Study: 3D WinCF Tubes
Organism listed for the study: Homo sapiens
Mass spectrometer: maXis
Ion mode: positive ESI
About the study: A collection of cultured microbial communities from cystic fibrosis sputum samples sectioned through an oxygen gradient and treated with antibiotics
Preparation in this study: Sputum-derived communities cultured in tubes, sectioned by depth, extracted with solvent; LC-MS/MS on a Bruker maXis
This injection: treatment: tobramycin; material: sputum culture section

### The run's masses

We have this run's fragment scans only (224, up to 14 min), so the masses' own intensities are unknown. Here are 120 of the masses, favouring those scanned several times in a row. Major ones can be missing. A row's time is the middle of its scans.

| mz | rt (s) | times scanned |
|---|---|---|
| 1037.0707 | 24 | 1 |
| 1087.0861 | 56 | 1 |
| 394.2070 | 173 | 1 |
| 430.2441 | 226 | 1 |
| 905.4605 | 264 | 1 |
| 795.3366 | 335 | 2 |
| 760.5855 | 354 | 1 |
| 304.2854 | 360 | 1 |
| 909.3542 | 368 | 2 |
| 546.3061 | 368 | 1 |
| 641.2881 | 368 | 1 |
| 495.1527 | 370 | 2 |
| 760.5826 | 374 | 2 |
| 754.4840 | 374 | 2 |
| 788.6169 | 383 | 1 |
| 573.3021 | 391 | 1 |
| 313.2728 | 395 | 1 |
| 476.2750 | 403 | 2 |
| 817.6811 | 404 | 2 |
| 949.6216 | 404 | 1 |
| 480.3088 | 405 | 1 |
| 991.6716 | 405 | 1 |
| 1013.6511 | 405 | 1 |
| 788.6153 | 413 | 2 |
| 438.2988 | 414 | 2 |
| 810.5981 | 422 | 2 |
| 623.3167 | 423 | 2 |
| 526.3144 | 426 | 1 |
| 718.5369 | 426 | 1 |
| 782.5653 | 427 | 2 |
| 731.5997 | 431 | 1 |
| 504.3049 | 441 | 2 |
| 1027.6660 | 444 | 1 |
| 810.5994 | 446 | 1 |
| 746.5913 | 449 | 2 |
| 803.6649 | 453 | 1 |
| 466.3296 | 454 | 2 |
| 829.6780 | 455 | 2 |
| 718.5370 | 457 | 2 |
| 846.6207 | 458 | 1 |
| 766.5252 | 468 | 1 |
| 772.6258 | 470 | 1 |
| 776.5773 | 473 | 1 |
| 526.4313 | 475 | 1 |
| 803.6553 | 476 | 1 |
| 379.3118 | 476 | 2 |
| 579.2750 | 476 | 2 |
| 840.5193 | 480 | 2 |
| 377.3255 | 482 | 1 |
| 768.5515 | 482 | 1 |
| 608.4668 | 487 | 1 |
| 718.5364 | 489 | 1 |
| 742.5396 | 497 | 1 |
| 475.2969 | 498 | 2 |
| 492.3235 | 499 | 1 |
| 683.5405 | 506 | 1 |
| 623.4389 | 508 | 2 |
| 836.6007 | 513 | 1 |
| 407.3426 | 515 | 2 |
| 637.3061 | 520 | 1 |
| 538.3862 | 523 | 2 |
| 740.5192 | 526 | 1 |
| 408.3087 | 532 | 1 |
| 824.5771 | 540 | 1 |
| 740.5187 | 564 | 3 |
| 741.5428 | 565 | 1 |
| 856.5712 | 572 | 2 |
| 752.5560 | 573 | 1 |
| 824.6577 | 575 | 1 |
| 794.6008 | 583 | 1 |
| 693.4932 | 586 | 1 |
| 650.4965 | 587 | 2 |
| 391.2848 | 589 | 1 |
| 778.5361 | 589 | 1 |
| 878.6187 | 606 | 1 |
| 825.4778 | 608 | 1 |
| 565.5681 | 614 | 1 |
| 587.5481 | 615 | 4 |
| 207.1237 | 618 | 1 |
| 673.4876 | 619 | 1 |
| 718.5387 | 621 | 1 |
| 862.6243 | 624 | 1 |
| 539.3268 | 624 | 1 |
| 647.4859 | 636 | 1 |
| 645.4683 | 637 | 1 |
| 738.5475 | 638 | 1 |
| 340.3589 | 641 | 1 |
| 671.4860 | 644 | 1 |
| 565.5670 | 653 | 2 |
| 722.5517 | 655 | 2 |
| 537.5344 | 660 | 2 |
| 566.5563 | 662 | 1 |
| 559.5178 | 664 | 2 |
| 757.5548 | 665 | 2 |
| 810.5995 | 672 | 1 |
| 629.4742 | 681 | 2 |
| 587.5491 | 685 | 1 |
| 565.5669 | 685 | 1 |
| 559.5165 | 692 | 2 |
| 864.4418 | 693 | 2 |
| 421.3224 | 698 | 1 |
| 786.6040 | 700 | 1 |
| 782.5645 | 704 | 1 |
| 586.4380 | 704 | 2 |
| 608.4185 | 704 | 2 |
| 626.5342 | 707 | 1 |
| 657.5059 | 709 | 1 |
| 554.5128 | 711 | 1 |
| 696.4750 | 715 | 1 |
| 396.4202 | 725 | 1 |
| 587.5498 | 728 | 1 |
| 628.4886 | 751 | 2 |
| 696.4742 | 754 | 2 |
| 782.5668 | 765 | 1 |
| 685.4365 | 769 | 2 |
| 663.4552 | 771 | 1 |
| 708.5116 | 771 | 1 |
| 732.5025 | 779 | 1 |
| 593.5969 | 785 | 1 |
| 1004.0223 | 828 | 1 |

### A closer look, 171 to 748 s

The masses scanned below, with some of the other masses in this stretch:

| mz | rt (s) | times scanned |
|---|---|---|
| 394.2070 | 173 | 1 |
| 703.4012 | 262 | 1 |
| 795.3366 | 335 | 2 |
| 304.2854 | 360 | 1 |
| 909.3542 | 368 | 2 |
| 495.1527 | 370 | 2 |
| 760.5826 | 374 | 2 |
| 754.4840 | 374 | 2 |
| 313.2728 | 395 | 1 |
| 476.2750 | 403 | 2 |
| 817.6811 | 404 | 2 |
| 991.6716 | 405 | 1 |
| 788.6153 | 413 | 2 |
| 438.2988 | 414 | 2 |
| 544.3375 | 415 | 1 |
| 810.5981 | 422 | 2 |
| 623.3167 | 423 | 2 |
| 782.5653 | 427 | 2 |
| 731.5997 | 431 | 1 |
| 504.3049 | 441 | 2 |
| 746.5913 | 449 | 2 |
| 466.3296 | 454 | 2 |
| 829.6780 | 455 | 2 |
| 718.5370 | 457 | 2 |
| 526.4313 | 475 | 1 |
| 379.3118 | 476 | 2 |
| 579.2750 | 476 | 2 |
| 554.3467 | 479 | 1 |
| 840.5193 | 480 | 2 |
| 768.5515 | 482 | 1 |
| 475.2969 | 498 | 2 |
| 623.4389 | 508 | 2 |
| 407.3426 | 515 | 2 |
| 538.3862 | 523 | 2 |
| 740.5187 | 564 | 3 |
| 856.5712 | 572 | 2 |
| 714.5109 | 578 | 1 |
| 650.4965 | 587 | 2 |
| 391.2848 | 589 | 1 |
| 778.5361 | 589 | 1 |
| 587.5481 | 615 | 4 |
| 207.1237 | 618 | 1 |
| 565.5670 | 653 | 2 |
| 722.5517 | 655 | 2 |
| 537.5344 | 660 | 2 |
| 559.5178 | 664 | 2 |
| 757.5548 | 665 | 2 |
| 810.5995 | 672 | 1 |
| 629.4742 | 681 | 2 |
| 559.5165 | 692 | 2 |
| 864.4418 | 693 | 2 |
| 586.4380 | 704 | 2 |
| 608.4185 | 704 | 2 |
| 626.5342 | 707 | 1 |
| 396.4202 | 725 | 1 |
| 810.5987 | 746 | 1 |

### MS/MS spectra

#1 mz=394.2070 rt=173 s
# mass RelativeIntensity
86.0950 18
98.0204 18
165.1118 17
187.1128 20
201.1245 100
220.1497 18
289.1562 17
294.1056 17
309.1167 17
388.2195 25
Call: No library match. No formula scored well. Fragments with one fitting formula: 86.0950 C5H12N+. Often a marker: 86.0950 (leucine or isoleucine immonium); isomers are possible.

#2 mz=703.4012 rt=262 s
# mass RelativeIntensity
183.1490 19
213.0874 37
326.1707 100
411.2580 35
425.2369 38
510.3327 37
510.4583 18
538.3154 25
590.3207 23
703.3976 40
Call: Ion C35H55N6O9+, likely [M+H]+ of C35H54N6O9; structure open. This scan alone may not settle the call.
Annotated peaks: 703.3976 C35H55N6O9+ (precursor) | 326.1707 C15H24N3O5+ | 183.1490 C10H19N2O+

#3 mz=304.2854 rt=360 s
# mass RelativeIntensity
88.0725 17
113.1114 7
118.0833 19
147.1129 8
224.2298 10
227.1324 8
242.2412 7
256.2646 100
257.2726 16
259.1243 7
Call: Ion formula C17H38NO3+; adduct and structure open. This scan alone may not settle the call.
Annotated peaks: 256.2646 C16H34NO+ loss of CH4O2

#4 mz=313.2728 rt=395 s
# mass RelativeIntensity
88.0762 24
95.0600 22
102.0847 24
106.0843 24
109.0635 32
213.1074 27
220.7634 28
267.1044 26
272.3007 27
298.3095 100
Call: Ion formula probably C19H37O3+. Possibly formed in the source. Some main peaks are unassigned, so the spectrum may be mixed.

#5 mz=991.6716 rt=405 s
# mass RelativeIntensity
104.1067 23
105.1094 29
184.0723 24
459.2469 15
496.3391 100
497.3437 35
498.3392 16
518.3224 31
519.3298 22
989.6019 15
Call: Ion formula C48H101N2O14P2+; adduct and structure open. This scan alone may not settle the call.
Annotated peaks: 104.1067 C5H14NO+

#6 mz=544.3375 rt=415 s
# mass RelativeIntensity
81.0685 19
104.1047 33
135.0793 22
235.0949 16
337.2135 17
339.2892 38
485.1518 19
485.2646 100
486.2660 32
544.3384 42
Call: Tentatively the lipid LPC 18:1 (C26H52NO7P, [M+Na]+).

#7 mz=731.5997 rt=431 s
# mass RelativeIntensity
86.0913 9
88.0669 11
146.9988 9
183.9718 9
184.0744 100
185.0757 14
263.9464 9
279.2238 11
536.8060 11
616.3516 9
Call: Ion formula probably C41H84N2O6P+. This scan alone may not settle the call.

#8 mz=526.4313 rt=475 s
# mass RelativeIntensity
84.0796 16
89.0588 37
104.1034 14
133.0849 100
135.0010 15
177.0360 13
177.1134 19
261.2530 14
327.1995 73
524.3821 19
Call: Ion formula probably C27H60NO8+. This spectrum alone may not be enough to confirm it. Some main peaks are unassigned, so the spectrum may be mixed.

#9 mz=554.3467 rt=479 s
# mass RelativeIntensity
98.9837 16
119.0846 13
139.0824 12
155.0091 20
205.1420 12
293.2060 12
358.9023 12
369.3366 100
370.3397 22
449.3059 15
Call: Ion formula probably C26H53NO9P+. Class: Glycerophospholipids.
Annotated peaks: 369.3366 C23H45O3+ | 205.1420 C10H21O4+ | 155.0091 C3H8O5P+ | 119.0846 C9H11+ | 98.9837 H4O4P+

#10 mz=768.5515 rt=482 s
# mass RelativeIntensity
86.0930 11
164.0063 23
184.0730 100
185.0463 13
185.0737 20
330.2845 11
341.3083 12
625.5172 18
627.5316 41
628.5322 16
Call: Ion formula probably C43H79NO8P+. Class: Glycerophospholipids.
Annotated peaks: 627.5316 C41H71O4+

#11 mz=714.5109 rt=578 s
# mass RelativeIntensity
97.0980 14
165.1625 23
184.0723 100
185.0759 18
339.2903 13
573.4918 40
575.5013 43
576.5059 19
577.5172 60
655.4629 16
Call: Ion formula probably C39H73NO8P+. Class: Glycerophospholipids.
Annotated peaks: 655.4629 C37H68O7P+ loss of C2H5NO | 577.5172 C37H69O4+ | 575.5013 C37H67O4+ | 339.2903 C21H39O3+ | 165.1625 C12H21+

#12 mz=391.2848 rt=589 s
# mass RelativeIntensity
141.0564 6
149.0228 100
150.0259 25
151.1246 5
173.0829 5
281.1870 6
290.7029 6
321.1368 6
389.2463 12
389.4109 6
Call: Ion formula probably C24H39O4+. Class: Benzene and substituted derivatives.
Annotated peaks: 149.0228 C8H5O3+

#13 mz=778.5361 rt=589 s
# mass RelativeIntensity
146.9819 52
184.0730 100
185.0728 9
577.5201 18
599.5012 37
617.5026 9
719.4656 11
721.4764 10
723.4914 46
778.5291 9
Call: Ion C44H77NO8P+, likely [M+H]+ of C44H76NO8P; structure open. Class: Glycerophospholipids.
Annotated peaks: 778.5291 C44H77NO8P+ (precursor) | 723.4914 C41H72O8P+ loss of C3H5N | 721.4764 C41H70O8P+ loss of C3H7N | 719.4656 C41H68O8P+ loss of C3H9N | 617.5026 C39H70O3P+ | 599.5012 C39H67O4+

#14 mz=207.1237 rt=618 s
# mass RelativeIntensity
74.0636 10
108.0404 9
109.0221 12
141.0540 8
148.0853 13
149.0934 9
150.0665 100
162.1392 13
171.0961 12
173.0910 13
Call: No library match. Candidate ion formulas, none certain: C10H15N4O+, score 0.13.

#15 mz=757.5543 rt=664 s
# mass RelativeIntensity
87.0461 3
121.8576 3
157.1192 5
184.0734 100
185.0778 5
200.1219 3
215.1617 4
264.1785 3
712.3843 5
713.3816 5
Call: Ion formula probably C41H78N2O8P+.

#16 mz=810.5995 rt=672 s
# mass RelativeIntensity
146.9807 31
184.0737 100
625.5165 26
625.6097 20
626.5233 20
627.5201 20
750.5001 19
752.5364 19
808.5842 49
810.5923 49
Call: Ion C46H85NO8P+, likely [M+H]+ of C46H84NO8P; structure open.

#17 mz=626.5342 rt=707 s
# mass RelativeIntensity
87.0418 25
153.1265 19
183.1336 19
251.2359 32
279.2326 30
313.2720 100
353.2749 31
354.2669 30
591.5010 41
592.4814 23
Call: Ion C37H72NO6+, likely [M+NH4]+ of C37H68O6; structure open.

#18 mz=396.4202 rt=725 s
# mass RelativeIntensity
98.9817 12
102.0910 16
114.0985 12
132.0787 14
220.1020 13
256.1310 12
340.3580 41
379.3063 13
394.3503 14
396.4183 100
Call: Ion formula probably C26H54NO+. Some main peaks are unassigned, so the spectrum may be mixed.

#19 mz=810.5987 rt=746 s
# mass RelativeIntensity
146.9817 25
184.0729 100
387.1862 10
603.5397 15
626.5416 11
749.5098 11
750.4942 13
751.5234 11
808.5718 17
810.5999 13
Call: Likely the lipid PC 38:4 (C46H84NO8P, [M+H]+).
Annotated peaks: 810.5999 C46H85NO8P+ (precursor) | 751.5234 C43H76O8P+ loss of C3H9N

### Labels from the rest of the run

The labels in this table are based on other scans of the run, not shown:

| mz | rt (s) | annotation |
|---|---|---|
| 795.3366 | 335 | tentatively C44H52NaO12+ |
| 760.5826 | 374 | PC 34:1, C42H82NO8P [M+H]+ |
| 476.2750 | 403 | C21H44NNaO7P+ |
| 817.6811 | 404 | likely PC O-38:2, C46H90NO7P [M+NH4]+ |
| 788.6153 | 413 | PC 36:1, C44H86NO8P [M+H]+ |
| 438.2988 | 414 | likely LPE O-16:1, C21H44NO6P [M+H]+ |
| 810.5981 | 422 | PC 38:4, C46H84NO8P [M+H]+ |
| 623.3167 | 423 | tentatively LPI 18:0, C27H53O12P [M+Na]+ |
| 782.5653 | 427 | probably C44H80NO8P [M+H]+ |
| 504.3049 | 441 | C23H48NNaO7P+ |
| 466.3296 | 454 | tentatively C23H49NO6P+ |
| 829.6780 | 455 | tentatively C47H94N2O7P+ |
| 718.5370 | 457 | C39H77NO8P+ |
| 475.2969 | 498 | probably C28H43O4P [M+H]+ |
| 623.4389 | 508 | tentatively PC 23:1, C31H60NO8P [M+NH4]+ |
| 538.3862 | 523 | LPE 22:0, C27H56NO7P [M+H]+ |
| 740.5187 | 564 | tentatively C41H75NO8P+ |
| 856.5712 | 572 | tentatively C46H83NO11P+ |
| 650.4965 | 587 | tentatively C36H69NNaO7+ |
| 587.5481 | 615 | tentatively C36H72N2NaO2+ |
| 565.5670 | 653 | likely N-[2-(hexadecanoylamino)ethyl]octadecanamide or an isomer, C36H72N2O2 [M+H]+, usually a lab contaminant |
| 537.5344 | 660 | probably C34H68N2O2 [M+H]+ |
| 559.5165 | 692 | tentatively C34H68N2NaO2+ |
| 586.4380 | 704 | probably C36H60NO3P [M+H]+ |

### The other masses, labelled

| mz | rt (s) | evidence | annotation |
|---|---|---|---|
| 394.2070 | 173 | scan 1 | unlabelled |
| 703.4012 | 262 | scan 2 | probably C35H54N6O9 [M+H]+ |
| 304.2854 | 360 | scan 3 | probably C17H38NO3+ |
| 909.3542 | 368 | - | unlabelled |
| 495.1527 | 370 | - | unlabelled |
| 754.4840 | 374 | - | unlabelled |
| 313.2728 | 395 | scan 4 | tentatively C19H37O3+ (the spectrum may be mixed) |
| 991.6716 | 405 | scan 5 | probably C48H101N2O14P2+ |
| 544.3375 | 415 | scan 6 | tentatively LPC 18:1, C26H52NO7P [M+Na]+ |
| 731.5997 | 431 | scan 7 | tentatively C41H84N2O6P+ |
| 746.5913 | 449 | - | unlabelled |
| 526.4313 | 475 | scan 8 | tentatively C27H60NO8+ (the spectrum may be mixed) |
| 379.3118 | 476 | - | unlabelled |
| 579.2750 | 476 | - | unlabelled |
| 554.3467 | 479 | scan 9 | tentatively C26H53NO9P+ |
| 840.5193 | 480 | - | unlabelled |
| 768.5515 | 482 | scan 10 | tentatively C43H79NO8P+ |
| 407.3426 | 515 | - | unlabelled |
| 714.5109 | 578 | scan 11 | tentatively C39H73NO8P+ |
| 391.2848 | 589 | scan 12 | tentatively C24H39O4+ |
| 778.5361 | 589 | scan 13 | probably C44H76NO8P [M+H]+ |
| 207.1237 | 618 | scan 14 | unlabelled |
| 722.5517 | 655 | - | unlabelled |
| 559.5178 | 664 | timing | probably [M+Na]+ of the molecule that gives 537.5344 (C34H68N2O2) |
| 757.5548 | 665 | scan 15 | tentatively C41H78N2O8P+ |
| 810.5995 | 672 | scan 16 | probably C46H84NO8P [M+H]+ |
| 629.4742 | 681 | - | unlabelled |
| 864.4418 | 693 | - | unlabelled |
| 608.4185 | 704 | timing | probably [M+Na]+ of the molecule that gives 586.4380 (C36H60NO3P) |
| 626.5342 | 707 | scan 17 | probably C37H68O6 [M+NH4]+ |
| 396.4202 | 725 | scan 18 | tentatively C26H54NO+ (the spectrum may be mixed) |
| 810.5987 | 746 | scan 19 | likely PC 38:4, C46H84NO8P [M+H]+ |

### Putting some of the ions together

- At 660 s, 2 masses probably come from one molecule, C34H68N2O2: 537.5344 [M+H]+ and 559.5178 [M+Na]+.
- At 704 s, 2 masses probably come from one molecule, C36H60NO3P: 586.4380 [M+H]+ and 608.4185 [M+Na]+.